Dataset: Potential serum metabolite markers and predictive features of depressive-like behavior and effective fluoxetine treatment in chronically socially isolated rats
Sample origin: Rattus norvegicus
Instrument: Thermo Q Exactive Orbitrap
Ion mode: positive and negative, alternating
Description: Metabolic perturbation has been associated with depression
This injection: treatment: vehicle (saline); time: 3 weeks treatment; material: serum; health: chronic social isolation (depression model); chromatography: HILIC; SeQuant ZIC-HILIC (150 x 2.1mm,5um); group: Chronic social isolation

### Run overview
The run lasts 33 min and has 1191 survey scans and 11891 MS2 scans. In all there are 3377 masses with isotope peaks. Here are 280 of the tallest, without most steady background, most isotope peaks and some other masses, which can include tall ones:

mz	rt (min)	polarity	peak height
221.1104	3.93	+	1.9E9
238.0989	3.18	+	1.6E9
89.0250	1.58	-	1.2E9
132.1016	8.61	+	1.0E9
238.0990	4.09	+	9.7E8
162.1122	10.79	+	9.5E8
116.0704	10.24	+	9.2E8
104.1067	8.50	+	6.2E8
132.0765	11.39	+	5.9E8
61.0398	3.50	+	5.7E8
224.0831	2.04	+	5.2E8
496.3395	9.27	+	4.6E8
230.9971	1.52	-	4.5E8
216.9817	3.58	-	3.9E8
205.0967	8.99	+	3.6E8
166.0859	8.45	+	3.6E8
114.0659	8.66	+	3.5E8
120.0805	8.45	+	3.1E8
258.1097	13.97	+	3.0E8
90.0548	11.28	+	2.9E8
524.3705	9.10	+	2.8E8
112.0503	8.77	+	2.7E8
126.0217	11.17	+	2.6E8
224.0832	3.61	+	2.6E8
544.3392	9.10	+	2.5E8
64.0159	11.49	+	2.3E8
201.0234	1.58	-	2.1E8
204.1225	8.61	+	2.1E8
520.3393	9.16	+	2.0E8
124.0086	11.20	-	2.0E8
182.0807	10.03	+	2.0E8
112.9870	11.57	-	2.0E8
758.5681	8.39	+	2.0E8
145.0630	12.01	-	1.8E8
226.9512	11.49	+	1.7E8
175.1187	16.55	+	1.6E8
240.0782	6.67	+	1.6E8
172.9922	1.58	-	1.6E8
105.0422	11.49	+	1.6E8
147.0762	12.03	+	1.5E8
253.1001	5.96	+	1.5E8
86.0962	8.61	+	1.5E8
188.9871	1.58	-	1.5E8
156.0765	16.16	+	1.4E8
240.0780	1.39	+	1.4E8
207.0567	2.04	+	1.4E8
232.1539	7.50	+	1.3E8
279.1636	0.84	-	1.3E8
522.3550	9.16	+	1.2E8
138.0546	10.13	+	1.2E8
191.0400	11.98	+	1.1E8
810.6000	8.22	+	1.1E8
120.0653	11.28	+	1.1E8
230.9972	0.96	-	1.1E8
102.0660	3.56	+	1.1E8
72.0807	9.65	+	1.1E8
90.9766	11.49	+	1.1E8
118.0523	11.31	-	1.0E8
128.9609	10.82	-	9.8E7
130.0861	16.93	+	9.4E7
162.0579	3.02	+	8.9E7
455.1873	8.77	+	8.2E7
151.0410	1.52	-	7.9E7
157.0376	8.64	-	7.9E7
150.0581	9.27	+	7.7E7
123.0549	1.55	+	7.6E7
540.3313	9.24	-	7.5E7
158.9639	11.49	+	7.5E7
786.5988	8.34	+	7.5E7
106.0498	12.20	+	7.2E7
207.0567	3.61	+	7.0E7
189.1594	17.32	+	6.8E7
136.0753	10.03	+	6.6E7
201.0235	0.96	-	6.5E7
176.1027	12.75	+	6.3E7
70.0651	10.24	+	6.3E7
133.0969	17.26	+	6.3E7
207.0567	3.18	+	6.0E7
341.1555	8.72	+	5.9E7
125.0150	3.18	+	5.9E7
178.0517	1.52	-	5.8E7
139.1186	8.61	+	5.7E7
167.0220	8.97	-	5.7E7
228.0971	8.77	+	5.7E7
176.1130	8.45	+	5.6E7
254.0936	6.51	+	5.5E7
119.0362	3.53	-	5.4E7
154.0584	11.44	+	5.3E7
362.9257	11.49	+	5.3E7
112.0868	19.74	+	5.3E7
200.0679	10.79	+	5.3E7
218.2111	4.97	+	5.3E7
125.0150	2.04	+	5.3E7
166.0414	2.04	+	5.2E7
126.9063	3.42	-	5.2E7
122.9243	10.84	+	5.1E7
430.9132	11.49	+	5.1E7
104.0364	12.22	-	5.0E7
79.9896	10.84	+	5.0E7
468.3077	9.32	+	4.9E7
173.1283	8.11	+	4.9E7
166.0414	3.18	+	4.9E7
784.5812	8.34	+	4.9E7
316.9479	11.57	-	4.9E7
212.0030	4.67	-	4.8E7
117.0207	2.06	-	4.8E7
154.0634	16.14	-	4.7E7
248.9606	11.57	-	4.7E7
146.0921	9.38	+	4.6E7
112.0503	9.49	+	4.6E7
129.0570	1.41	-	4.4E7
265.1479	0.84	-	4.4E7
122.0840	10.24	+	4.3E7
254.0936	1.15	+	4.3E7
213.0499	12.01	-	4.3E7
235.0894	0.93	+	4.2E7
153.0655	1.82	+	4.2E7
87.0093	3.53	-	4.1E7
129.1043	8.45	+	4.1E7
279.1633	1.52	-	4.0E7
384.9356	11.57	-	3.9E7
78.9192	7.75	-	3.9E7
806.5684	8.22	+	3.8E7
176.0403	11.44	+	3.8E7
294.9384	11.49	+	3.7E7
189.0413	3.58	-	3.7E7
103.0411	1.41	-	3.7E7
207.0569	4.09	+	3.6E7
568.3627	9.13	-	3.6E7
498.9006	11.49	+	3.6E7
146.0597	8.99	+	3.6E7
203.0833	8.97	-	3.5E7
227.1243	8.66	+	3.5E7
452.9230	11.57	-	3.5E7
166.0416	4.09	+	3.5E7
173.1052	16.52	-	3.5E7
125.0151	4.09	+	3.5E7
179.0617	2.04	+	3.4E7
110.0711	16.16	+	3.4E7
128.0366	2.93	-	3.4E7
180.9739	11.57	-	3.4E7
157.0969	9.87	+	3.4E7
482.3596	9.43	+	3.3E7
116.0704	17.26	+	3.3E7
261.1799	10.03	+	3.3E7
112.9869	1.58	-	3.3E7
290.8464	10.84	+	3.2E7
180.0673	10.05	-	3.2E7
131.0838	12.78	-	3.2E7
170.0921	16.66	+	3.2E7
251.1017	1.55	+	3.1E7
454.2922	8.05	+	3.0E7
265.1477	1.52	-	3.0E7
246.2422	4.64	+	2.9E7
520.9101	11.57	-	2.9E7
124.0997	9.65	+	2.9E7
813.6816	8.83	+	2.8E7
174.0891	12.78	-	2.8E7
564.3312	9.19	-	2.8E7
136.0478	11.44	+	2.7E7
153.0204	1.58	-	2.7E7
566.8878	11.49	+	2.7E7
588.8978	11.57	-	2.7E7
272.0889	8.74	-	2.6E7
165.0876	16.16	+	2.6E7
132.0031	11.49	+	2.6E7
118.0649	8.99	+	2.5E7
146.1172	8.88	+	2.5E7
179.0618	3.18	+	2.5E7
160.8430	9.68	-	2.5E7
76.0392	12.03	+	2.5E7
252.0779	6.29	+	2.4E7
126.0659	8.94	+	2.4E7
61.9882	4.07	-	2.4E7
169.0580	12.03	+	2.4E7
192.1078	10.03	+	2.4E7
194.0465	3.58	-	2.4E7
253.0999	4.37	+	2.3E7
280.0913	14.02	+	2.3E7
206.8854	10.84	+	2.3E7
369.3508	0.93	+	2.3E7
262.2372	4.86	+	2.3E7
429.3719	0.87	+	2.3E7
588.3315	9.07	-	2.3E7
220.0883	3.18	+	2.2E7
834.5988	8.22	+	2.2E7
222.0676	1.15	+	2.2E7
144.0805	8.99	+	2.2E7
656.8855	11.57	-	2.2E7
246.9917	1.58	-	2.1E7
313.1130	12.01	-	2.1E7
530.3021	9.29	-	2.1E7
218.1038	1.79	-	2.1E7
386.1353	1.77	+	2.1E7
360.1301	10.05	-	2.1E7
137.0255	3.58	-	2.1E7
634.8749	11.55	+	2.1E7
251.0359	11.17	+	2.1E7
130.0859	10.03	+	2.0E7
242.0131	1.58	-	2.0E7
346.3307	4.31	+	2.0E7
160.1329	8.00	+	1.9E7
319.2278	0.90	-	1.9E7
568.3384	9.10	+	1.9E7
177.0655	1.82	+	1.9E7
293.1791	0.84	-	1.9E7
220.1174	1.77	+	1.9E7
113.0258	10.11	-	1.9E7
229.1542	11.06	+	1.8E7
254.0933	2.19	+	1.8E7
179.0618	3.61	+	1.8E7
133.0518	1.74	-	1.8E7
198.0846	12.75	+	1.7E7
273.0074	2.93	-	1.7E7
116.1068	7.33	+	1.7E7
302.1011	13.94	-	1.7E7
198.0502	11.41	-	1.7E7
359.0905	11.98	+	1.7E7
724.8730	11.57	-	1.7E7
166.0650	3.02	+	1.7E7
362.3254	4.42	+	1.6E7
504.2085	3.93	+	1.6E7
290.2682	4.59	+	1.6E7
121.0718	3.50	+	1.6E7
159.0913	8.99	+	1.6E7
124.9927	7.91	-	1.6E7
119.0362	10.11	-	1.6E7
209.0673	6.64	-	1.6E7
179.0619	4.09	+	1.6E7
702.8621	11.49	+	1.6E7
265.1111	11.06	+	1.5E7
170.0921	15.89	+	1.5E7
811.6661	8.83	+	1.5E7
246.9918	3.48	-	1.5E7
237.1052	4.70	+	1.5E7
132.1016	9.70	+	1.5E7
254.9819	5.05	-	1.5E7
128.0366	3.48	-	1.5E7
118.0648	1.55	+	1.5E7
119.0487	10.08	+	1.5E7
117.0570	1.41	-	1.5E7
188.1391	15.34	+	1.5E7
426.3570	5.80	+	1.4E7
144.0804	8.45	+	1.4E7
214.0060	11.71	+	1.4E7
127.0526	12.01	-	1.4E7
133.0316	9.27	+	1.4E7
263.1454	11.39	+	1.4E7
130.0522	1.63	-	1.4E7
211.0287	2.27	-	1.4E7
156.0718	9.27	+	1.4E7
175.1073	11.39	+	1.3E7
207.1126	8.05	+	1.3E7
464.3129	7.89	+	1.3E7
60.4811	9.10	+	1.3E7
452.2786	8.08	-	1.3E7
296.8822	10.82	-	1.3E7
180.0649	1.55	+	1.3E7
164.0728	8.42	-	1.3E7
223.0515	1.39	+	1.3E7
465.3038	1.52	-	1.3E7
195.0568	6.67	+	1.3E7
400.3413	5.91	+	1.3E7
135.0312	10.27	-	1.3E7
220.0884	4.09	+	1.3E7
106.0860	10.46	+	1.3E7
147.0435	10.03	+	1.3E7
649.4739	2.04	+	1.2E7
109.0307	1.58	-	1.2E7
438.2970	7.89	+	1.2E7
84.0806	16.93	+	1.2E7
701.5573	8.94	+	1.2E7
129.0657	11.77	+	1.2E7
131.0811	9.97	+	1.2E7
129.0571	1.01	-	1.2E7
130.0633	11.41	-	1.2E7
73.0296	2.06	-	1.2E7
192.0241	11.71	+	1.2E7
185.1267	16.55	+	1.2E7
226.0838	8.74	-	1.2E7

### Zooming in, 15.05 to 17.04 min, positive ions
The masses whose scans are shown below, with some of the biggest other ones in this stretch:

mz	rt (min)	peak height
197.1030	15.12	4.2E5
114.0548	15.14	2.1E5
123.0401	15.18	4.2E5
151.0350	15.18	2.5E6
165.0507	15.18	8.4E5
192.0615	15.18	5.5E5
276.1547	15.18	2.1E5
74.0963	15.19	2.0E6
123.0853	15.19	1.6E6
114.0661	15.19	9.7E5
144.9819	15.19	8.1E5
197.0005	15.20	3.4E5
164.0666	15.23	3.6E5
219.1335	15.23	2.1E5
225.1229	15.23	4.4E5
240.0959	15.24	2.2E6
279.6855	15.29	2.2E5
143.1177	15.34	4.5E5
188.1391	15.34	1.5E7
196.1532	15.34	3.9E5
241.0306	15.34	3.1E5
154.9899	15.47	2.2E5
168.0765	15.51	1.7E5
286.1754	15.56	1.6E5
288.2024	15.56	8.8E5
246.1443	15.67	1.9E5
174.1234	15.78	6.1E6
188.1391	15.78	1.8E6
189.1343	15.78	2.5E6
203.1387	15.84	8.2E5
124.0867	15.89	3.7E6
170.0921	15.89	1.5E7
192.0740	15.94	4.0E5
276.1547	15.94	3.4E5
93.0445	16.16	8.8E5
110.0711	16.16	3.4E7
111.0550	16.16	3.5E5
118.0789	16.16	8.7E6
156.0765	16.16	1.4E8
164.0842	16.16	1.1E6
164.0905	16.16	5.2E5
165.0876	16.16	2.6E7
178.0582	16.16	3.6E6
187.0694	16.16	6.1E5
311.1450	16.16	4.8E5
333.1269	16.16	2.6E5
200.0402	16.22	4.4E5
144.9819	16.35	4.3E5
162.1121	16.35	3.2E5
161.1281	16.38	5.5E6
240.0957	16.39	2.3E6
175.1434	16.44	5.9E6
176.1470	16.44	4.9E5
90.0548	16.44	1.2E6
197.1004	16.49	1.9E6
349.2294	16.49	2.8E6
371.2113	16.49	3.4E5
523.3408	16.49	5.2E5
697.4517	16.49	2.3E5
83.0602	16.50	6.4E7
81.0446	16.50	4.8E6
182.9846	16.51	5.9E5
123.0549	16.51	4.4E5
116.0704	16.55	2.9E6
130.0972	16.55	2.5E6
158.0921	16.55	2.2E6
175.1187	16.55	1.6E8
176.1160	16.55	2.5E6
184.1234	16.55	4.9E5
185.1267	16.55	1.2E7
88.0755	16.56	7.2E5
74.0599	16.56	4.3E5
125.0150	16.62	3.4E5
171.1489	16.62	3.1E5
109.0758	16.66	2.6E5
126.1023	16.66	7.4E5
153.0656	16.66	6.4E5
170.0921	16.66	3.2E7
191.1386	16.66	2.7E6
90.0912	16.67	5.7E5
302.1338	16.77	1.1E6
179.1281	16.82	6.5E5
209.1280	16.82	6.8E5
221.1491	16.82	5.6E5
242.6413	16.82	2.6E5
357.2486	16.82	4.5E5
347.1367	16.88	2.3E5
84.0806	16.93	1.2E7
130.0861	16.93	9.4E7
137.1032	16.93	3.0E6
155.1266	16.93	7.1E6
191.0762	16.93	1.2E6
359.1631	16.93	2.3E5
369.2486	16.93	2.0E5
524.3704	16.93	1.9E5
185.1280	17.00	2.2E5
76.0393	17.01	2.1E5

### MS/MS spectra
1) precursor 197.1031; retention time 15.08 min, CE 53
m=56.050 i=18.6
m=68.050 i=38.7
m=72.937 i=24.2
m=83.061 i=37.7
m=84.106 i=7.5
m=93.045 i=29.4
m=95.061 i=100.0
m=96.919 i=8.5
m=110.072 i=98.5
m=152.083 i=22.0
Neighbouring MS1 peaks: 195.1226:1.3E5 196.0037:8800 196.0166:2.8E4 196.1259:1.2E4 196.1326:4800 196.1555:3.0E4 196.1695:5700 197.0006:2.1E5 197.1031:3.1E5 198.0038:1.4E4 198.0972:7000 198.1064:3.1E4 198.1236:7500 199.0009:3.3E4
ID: C8H13N4O2+; most likely C8H12N4O2 as [M+H]+. No structure assigned. Estimated probability 0.90.
Structure candidates for C8H12N4O2 [M+H]+, most likely first:
2-acetamido-3-(1H-imidazol-5-yl)propanamide, CC(=O)NC(Cc1cnc[nH]1)C(N)=O 0.43
N-acetyl-2-amino-3-(1H-imidazol-5-yl)propanamide, CC(=O)NC(=O)C(N)Cc1cnc[nH]1 0.32
other 0.25

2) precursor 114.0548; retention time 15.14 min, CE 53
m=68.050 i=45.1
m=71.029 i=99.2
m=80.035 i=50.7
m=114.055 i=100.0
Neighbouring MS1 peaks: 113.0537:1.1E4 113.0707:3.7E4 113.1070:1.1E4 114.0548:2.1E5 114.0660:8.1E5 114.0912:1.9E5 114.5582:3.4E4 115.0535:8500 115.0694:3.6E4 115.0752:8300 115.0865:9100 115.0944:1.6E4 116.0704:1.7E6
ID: Precursor loses CH2O2 to 68.050. C5H8NO2+; most likely C5H7NO2 as [M+H]+. No structure assigned. The spectrum may be mixed.

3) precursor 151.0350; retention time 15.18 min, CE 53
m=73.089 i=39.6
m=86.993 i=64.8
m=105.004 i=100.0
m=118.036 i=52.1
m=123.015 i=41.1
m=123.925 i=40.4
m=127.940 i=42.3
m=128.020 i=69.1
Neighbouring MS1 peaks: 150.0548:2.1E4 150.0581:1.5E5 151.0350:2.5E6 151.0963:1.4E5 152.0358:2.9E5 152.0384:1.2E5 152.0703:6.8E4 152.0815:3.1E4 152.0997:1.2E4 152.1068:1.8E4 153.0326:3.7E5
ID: Probably not a sample metabolite as such: magnesium adduct ion, MgC5H7N2O2+. Estimated probability 0.56.

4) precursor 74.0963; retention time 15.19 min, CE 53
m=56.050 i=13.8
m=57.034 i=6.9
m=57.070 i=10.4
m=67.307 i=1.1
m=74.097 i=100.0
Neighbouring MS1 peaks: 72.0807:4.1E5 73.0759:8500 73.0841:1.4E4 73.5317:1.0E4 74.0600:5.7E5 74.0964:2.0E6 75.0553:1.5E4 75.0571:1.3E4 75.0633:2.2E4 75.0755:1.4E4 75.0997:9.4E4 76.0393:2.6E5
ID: Precursor loses NH3 to 57.070. Best ion formula, uncertain: C4H12N+.

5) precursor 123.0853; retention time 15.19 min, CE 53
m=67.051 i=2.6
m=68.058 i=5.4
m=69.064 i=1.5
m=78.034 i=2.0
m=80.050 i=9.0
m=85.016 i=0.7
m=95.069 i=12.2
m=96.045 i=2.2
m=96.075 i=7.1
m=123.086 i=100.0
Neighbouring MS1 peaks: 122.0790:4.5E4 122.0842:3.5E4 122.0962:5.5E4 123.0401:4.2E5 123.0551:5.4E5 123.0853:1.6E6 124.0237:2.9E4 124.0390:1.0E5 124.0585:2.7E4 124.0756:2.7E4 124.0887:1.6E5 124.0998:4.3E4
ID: Precursor loses HCN to 96.075.

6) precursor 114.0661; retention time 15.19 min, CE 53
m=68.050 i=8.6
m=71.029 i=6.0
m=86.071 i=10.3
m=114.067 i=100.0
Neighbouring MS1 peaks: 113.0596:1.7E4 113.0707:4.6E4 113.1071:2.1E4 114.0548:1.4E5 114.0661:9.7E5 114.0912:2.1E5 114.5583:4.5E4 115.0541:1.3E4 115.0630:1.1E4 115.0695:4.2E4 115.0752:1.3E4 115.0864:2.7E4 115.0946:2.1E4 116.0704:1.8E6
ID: Precursor loses CO to 86.071. C4H8N3O+; most likely C4H7N3O as [M+H]+. No structure assigned.

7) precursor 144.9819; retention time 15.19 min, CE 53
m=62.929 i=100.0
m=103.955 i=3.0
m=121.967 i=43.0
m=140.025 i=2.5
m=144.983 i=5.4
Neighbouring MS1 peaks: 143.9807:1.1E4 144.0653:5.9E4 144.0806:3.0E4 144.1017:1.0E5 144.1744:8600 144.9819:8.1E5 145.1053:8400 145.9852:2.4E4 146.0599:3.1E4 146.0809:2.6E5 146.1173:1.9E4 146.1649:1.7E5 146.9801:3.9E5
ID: Likely inorganic or metal-containing ion. Estimated probability 0.80.

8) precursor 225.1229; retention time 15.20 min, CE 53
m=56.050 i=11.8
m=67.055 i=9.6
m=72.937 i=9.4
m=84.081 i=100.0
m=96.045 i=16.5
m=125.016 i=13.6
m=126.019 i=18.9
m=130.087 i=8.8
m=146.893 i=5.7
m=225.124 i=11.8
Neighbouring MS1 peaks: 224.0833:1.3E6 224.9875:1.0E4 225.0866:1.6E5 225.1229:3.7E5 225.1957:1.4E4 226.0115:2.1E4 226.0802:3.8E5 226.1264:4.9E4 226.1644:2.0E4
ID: Composition C11H17N2O3+; not identified further. Estimated probability 1.00. Class: Carboxylic acids and derivatives.
Structure candidates, most likely first:
2-amino-6-(3-hydroxypyridin-1-ium-1-yl)hexanoic acid, NC(CCCC[n+]1cccc(O)c1)C(=O)O as [M]+ 0.22
NC(CCCCn1ccc(=O)cc1)C(=O)O as [M+H]+ (in silico) 0.06
other 0.72

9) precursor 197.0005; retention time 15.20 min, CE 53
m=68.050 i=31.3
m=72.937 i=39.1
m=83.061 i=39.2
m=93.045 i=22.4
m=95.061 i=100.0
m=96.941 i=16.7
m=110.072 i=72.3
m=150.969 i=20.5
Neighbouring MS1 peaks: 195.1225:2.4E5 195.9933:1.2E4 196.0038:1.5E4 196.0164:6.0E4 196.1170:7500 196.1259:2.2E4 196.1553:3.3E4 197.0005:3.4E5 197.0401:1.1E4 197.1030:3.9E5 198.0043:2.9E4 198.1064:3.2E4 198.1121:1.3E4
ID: Unassigned. The spectrum may be mixed.

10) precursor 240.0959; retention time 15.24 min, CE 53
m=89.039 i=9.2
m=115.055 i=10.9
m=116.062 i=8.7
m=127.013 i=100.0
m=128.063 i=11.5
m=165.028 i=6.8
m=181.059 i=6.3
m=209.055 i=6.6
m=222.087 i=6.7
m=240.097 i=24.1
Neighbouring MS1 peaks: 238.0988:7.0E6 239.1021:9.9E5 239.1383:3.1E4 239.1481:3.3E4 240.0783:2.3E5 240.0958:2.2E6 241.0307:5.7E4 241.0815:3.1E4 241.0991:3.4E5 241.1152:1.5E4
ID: Composition C13H17ClNO+; not identified further. What was isolated is the M+2 isotope of that ion.

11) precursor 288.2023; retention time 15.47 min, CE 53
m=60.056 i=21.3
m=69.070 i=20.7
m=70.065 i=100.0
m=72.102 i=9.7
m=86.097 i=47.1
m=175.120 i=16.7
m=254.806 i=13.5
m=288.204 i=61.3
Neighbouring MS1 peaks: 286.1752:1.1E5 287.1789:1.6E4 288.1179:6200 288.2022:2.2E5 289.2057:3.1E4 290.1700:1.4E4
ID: C12H26N5O3+; most likely C12H25N5O3 as [M+H]+. No structure assigned. Estimated probability 0.98. Class: Carboxylic acids and derivatives.

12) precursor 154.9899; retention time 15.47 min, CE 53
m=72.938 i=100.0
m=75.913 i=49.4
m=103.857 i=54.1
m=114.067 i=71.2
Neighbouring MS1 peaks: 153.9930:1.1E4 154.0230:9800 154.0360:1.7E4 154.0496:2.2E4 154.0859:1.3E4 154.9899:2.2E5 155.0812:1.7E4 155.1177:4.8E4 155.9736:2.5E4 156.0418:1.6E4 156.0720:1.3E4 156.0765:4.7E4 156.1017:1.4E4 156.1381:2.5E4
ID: Likely inorganic or metal-containing ion. Estimated probability 0.65.

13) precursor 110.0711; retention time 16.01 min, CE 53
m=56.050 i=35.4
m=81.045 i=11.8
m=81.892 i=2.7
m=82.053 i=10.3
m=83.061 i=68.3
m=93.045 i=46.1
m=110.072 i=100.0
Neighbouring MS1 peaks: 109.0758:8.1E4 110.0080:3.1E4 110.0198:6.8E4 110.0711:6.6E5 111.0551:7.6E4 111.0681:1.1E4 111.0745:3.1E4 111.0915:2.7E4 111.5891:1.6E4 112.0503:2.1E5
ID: Composition C5H8N3+; not identified further. Possibly formed in the source. Estimated probability 1.00.

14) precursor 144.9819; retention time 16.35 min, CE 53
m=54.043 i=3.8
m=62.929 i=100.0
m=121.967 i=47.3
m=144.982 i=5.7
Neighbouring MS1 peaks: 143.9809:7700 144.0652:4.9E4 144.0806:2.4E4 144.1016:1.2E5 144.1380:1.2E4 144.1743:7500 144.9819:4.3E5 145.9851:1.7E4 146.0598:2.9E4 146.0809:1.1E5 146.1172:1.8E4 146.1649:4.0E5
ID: Likely inorganic or metal-containing ion. A better scan would help confirm this. Estimated probability 0.78.

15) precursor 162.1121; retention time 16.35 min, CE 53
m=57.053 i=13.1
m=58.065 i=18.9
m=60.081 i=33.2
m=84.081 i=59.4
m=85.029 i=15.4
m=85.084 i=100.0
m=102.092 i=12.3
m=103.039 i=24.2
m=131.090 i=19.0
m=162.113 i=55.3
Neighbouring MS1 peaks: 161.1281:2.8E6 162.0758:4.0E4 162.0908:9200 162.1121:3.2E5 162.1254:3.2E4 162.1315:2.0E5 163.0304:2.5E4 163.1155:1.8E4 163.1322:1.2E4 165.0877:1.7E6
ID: Precursor loses C3H9N to 103.039, C2H4O2 to 102.092. Composition C7H16NO3+; not identified further. Estimated probability 0.95.

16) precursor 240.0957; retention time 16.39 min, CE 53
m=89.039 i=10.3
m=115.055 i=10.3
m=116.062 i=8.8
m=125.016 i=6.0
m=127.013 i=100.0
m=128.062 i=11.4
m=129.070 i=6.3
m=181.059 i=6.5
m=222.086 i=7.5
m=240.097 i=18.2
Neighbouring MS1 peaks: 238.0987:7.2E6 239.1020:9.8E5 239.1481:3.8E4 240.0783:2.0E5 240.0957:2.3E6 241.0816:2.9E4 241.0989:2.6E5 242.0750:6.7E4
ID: Composition C13H17ClNO+; not identified further. What was isolated is the M+2 isotope of that ion.

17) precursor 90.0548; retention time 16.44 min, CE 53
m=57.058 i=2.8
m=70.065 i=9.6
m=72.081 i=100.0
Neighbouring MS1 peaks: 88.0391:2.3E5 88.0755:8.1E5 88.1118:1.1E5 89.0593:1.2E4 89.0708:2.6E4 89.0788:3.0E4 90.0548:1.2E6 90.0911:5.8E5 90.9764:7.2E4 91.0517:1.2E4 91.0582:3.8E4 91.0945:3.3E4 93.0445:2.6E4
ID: Composition C3H8NO2+; not identified further. Some main peaks are unassigned, so the spectrum may be mixed.

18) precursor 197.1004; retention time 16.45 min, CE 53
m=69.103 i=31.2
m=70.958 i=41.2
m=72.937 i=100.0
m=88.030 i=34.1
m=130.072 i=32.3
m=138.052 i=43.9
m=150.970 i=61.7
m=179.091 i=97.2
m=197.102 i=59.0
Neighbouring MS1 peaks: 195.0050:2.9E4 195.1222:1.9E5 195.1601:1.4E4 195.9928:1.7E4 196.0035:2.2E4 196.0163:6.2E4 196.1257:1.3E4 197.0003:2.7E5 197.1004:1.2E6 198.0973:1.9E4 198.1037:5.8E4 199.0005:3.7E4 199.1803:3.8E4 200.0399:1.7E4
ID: Precursor loses H2O to 179.091. Composition C6H14N4NaO2+; not identified further. A better scan would help confirm this. Some main peaks are unassigned, so the spectrum may be mixed.

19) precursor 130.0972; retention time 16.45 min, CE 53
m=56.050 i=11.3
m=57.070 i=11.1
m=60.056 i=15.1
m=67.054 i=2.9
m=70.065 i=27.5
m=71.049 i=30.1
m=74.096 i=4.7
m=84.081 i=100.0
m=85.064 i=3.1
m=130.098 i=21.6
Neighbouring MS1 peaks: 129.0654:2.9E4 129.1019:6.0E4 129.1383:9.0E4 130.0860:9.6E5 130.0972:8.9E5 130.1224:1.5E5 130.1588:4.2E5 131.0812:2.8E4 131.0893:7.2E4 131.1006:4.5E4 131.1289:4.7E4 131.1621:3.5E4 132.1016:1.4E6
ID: Composition C5H12N3O+; not identified further. The spectrum may be mixed.

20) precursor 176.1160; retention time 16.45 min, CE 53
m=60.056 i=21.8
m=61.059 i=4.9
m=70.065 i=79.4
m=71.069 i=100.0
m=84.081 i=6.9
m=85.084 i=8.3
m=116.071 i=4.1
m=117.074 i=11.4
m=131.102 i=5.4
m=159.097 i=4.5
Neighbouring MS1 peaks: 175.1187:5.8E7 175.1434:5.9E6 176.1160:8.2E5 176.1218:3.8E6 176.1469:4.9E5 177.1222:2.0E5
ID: Unknown. The spectrum may be mixed.

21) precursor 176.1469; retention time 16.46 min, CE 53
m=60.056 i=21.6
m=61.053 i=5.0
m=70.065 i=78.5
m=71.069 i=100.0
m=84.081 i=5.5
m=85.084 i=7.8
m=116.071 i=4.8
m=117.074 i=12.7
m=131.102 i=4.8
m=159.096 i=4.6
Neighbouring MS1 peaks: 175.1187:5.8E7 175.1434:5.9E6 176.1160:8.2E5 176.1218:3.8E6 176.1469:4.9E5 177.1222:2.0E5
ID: Composition C8H19N2O2+; not identified further. What was isolated is the M+1 isotope of that ion. The spectrum may be mixed.

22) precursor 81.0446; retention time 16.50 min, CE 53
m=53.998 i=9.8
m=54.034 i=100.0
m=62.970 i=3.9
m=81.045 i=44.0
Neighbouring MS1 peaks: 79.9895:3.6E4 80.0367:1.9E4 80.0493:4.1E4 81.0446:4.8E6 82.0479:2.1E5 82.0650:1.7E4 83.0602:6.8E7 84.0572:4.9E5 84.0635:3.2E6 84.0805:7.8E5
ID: Precursor loses HCN to 54.034. C4H5N2+; most likely C4H4N2 as [M+H]+. No structure assigned. Estimated probability 0.86.

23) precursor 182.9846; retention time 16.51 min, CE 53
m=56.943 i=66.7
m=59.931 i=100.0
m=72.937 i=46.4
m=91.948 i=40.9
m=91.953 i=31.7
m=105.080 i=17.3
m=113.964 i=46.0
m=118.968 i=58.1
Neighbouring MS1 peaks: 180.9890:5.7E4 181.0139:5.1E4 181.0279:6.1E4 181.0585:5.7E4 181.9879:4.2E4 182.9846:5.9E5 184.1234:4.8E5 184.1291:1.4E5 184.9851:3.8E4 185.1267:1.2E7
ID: Likely inorganic or metal-containing ion. Estimated probability 0.80.

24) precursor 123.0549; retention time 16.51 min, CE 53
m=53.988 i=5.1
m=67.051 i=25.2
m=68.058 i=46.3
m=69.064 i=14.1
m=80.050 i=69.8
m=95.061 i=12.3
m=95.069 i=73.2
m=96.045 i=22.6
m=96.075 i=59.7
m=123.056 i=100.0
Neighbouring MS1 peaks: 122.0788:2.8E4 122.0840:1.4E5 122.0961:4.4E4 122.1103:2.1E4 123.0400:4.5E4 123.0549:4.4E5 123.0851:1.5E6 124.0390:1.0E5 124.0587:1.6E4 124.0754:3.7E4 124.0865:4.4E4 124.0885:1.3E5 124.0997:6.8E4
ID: Precursor loses HCN to 96.045, HNCO to 80.050. Composition C6H7N2O+; not identified further. The spectrum may be mixed.

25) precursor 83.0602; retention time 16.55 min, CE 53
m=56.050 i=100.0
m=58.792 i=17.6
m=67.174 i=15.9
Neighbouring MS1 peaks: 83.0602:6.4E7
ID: Precursor loses HCN to 56.050. Composition C4H7N2+; not identified further. A better scan would help confirm this. Estimated probability 0.98.
Structure candidates for C4H6N2 [M+H]+, most likely first:
Fomepizole, Cc1cn[nH]c1 0.13
1-Methylimidazole, Cn1ccnc1 0.03
other 0.84

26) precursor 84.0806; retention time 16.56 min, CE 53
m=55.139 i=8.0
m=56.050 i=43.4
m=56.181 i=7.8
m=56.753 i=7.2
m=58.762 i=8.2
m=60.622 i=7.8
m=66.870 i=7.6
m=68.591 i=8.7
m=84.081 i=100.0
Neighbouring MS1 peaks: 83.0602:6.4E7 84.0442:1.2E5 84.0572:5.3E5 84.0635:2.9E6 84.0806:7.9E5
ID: Precursor loses C2H4 to 56.050. Composition C5H10N+; not identified further. A better scan would help confirm this. The spectrum may be mixed.

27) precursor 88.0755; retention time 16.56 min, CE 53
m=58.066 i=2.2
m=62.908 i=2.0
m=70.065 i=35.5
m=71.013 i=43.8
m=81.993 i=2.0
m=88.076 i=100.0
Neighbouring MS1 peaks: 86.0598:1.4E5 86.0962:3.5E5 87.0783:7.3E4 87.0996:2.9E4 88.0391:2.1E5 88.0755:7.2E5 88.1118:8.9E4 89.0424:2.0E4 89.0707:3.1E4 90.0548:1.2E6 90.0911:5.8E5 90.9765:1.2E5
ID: Precursor loses H2O to 70.065. C4H10NO+; most likely C4H9NO as [M+H]+. No structure assigned.

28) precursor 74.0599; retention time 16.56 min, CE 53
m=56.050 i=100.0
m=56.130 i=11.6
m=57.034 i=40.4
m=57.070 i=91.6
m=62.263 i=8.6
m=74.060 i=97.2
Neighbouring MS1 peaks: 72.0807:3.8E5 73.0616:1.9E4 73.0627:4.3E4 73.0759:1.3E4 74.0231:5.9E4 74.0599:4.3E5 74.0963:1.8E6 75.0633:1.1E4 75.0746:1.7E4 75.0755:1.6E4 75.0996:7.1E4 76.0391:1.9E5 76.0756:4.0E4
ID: Precursor loses NH3 to 57.034, H2O to 56.050. C3H8NO+; most likely C3H7NO as [M+H]+. No structure assigned. Estimated probability 0.89. The spectrum may be mixed.
Structure candidates for C3H7NO [M+H]+, most likely first:
Aminoacetone, CC(=O)CN 0.51
other 0.49

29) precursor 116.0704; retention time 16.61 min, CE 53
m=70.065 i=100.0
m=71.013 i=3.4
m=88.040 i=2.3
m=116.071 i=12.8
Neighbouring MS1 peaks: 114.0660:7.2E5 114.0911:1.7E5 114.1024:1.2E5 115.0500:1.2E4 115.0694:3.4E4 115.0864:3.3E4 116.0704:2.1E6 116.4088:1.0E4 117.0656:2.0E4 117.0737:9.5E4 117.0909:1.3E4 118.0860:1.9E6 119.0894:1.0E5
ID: Precursor loses CH2O2 to 70.065. C5H10NO2+; most likely C5H9NO2 as [M+H]+. No structure assigned. Estimated probability 0.83.
Structure candidates for C5H9NO2 [M+H]+, most likely first:
Proline, O=C(O)C1CCCN1 0.20
other 0.80

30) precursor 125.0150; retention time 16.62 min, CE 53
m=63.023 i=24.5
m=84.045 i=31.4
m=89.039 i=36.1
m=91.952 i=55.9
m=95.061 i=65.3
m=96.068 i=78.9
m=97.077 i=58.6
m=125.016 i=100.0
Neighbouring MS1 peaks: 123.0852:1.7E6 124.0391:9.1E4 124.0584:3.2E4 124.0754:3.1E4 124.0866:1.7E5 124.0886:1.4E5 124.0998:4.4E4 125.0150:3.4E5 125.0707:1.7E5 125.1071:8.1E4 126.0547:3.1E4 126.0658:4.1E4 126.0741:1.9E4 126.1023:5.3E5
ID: Precursor loses HCl to 89.039. Composition C7H6Cl+; not identified further. A better scan would help confirm this.

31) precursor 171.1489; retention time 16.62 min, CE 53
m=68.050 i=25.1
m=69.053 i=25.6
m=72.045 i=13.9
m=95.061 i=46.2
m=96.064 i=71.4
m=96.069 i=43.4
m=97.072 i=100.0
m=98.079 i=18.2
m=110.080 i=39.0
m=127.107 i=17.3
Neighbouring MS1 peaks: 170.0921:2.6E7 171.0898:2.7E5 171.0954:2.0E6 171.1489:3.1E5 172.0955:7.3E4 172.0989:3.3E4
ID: Composition C9H19N2O+; not identified further. A better scan would help confirm this. Some main peaks are unassigned, so the spectrum may be mixed. The spectrum may be mixed.

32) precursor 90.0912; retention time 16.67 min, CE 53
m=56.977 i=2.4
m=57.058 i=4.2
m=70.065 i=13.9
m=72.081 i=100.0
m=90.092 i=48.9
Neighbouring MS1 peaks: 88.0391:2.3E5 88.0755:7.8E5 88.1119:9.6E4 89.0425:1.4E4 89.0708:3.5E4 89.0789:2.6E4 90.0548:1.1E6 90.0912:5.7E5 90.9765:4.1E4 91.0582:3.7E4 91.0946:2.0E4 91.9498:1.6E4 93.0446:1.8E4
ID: Precursor loses H2O to 72.081. [M+H]+ of C4H11NO; best candidate, uncertain: Dimethylethanolamine, CN(C)CCO. Estimated probability 0.58. Class: Organonitrogen compounds. The spectrum may be mixed.
Structure candidates for C4H11NO [M+H]+, most likely first:
Dimethylethanolamine, CN(C)CCO 0.58
other 0.42

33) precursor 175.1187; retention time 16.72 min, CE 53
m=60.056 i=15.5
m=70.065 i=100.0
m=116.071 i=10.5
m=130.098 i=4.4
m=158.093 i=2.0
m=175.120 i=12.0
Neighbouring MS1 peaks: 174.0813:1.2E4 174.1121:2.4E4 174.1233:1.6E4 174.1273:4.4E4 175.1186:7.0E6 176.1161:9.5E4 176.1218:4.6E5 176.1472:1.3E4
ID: This mass peaks at the same time as that of scan 18, and together they fit one molecule, C6H14N4O2, as [M+Na]+ there and [M+H]+ here. [M+H]+, C6H14N4O2, N=C(N)NCCCC(N)C(=O)O, Arginine [level 2]

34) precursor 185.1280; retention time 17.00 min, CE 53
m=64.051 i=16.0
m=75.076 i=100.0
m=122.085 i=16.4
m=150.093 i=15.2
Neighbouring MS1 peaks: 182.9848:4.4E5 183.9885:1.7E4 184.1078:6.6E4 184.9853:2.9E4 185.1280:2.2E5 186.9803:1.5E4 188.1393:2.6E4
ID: Composition C9H17N2O2+; not identified further. A better scan would help confirm this. Some main peaks are unassigned, so the spectrum may be mixed.

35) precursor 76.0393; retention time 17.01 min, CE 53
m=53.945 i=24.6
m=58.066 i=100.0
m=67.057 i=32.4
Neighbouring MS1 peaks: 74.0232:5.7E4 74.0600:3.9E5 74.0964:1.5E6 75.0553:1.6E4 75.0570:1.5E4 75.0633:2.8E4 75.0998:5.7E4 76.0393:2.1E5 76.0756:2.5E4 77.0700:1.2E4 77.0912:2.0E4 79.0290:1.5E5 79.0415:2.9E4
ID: Best ion formula, uncertain: C2H6NO2+. Some main peaks are unassigned, so the spectrum may be mixed.

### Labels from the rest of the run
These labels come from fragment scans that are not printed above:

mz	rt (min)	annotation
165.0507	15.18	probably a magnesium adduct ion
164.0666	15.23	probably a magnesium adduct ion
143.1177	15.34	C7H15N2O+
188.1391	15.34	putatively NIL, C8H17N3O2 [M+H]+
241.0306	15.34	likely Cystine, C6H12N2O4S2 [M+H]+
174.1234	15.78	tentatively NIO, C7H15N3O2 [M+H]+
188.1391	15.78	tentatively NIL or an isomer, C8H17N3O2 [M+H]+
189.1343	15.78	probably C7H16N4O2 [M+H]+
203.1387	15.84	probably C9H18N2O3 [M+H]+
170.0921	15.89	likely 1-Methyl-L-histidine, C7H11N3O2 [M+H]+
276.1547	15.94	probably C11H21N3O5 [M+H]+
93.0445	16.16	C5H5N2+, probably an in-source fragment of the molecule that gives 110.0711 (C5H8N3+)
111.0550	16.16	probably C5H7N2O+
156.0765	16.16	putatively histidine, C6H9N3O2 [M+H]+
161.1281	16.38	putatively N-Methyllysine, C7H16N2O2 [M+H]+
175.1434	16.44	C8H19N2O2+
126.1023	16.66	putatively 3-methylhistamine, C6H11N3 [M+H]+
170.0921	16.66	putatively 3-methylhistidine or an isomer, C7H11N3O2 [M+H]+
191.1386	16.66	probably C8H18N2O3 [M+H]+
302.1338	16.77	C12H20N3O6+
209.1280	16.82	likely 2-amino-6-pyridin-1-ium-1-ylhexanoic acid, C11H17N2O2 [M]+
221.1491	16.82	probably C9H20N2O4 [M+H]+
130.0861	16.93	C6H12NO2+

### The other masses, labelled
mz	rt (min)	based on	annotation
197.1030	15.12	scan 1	probably C8H12N4O2 [M+H]+
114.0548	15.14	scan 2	probably C5H7NO2 [M+H]+ (the spectrum may be mixed)
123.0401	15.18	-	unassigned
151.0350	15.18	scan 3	probably a magnesium adduct ion
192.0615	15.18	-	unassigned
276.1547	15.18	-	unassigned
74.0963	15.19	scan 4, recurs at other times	tentatively C4H12N+ (perhaps background, or a peak's tail)
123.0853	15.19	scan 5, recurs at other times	unassigned (perhaps background, or a peak's tail)
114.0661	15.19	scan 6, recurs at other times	probably C4H7N3O [M+H]+ (perhaps background, or a peak's tail)
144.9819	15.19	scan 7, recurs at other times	probably an inorganic or metal-containing ion (perhaps background, or a peak's tail)
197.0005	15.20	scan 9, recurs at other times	unassigned (perhaps background, or a peak's tail)
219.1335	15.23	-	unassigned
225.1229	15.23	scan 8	C11H17N2O3+
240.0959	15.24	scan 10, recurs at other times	perhaps an isotope peak of C13H17ClNO+ (perhaps background, or a peak's tail)
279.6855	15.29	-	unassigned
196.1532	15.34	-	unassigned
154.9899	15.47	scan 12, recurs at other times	probably an inorganic or metal-containing ion (perhaps background, or a peak's tail)
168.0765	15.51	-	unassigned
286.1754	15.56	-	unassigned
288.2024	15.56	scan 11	probably C12H25N5O3 [M+H]+
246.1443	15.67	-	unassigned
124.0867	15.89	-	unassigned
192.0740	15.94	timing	probably [M+Na]+ of the molecule that gives 170.0921 (likely 1-Methyl-L-histidine)
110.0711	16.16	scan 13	C5H8N3+
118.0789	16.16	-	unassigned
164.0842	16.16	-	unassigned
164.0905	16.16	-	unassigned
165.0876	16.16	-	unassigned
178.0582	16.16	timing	probably [M+Na]+ of the molecule that gives 156.0765 (putatively histidine)
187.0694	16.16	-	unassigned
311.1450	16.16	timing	probably [2M+H]+ of the molecule that gives 156.0765 (putatively histidine)
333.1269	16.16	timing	probably [2M+Na]+ of the molecule that gives 156.0765 (putatively histidine)
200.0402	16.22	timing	probably [M+2Na-H]+ of the molecule that gives 156.0765 (putatively histidine)
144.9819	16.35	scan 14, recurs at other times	probably an inorganic or metal-containing ion (perhaps background, or a peak's tail)
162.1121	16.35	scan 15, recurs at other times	C7H16NO3+ (perhaps background, or a peak's tail)
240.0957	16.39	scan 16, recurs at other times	perhaps an isotope peak of C13H17ClNO+ (perhaps background, or a peak's tail)
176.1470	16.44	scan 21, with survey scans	probably an isotope peak of 175.1434
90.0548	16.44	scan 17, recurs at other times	probably C3H8NO2+ (the spectrum may be mixed) (perhaps background, or a peak's tail)
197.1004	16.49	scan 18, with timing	probably [M+Na]+ of the molecule that gives 175.1187 (putatively Arginine)
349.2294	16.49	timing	probably [2M+H]+ of the molecule that gives 175.1187 (putatively Arginine)
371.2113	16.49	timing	probably [2M+Na]+ of the molecule that gives 175.1187 (putatively Arginine)
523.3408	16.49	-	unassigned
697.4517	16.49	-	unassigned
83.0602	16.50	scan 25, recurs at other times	probably C4H7N2+ (perhaps background, or a peak's tail)
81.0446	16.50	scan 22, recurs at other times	probably C4H4N2 [M+H]+ (perhaps background, or a peak's tail)
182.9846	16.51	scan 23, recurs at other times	probably an inorganic or metal-containing ion (perhaps background, or a peak's tail)
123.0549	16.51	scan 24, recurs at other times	probably C6H7N2O+ (the spectrum may be mixed) (perhaps background, or a peak's tail)
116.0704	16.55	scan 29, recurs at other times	probably C5H9NO2 [M+H]+ (perhaps background, or a peak's tail)
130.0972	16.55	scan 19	probably C5H12N3O+ (the spectrum may be mixed)
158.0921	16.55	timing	probably [M+H-NH3]+ of the molecule that gives 175.1187 (putatively Arginine)
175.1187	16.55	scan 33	putatively Arginine, C6H14N4O2 [M+H]+
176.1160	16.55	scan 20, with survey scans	probably an isotope peak of 175.1187
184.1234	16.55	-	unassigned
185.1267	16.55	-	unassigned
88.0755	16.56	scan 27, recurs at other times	probably C4H9NO [M+H]+ (perhaps background, or a peak's tail)
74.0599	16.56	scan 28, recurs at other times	probably C3H7NO [M+H]+ (the spectrum may be mixed) (perhaps background, or a peak's tail)
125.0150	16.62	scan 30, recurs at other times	probably C7H6Cl+ (perhaps background, or a peak's tail)
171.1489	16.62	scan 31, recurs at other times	probably C9H19N2O+ (the spectrum may be mixed) (perhaps background, or a peak's tail)
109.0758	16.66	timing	probably [M+H-NH3]+ of the molecule that gives 126.1023 (putatively 3-methylhistamine)
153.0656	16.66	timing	probably [M+H-NH3]+ of the molecule that gives 170.0921 (putatively 3-methylhistidine or an isomer)
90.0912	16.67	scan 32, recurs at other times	tentatively Dimethylethanolamine, C4H11NO [M+H]+ (the spectrum may be mixed) (perhaps background, or a peak's tail)
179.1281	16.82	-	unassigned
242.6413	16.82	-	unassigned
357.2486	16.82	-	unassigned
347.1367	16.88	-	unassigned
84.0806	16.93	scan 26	probably C5H10N+ (the spectrum may be mixed)
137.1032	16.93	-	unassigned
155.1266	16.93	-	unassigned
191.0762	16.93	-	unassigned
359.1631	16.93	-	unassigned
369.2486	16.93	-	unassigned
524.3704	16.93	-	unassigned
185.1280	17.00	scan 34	probably C9H17N2O2+ (the spectrum may be mixed)
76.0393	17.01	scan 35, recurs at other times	tentatively C2H6NO2+ (the spectrum may be mixed) (perhaps background, or a peak's tail)

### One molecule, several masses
- At 15.89 min, 2 masses probably come from one molecule, likely 1-Methyl-L-histidine (C7H11N3O2): 170.0921 [M+H]+ and 192.0740 [M+Na]+.
- At 16.16 min, 5 masses probably come from one molecule, putatively histidine (C6H9N3O2): 156.0765 [M+H]+, 178.0582 [M+Na]+, 200.0402 [M+2Na-H]+, 311.1450 [2M+H]+ and 333.1269 [2M+Na]+.
- At 16.55 min, 5 masses probably come from one molecule, putatively Arginine (C6H14N4O2): 175.1187 [M+H]+, 197.1004 [M+Na]+, 349.2294 [2M+H]+, 371.2113 [2M+Na]+ and 158.0921 [M+H-NH3]+.
- At 16.66 min, 2 masses probably come from one molecule, putatively 3-methylhistidine or an isomer (C7H11N3O2): 170.0921 [M+H]+ and 153.0656 [M+H-NH3]+.
- At 16.66 min, 2 masses probably come from one molecule, putatively 3-methylhistamine (C6H11N3): 126.1023 [M+H]+ and 109.0758 [M+H-NH3]+.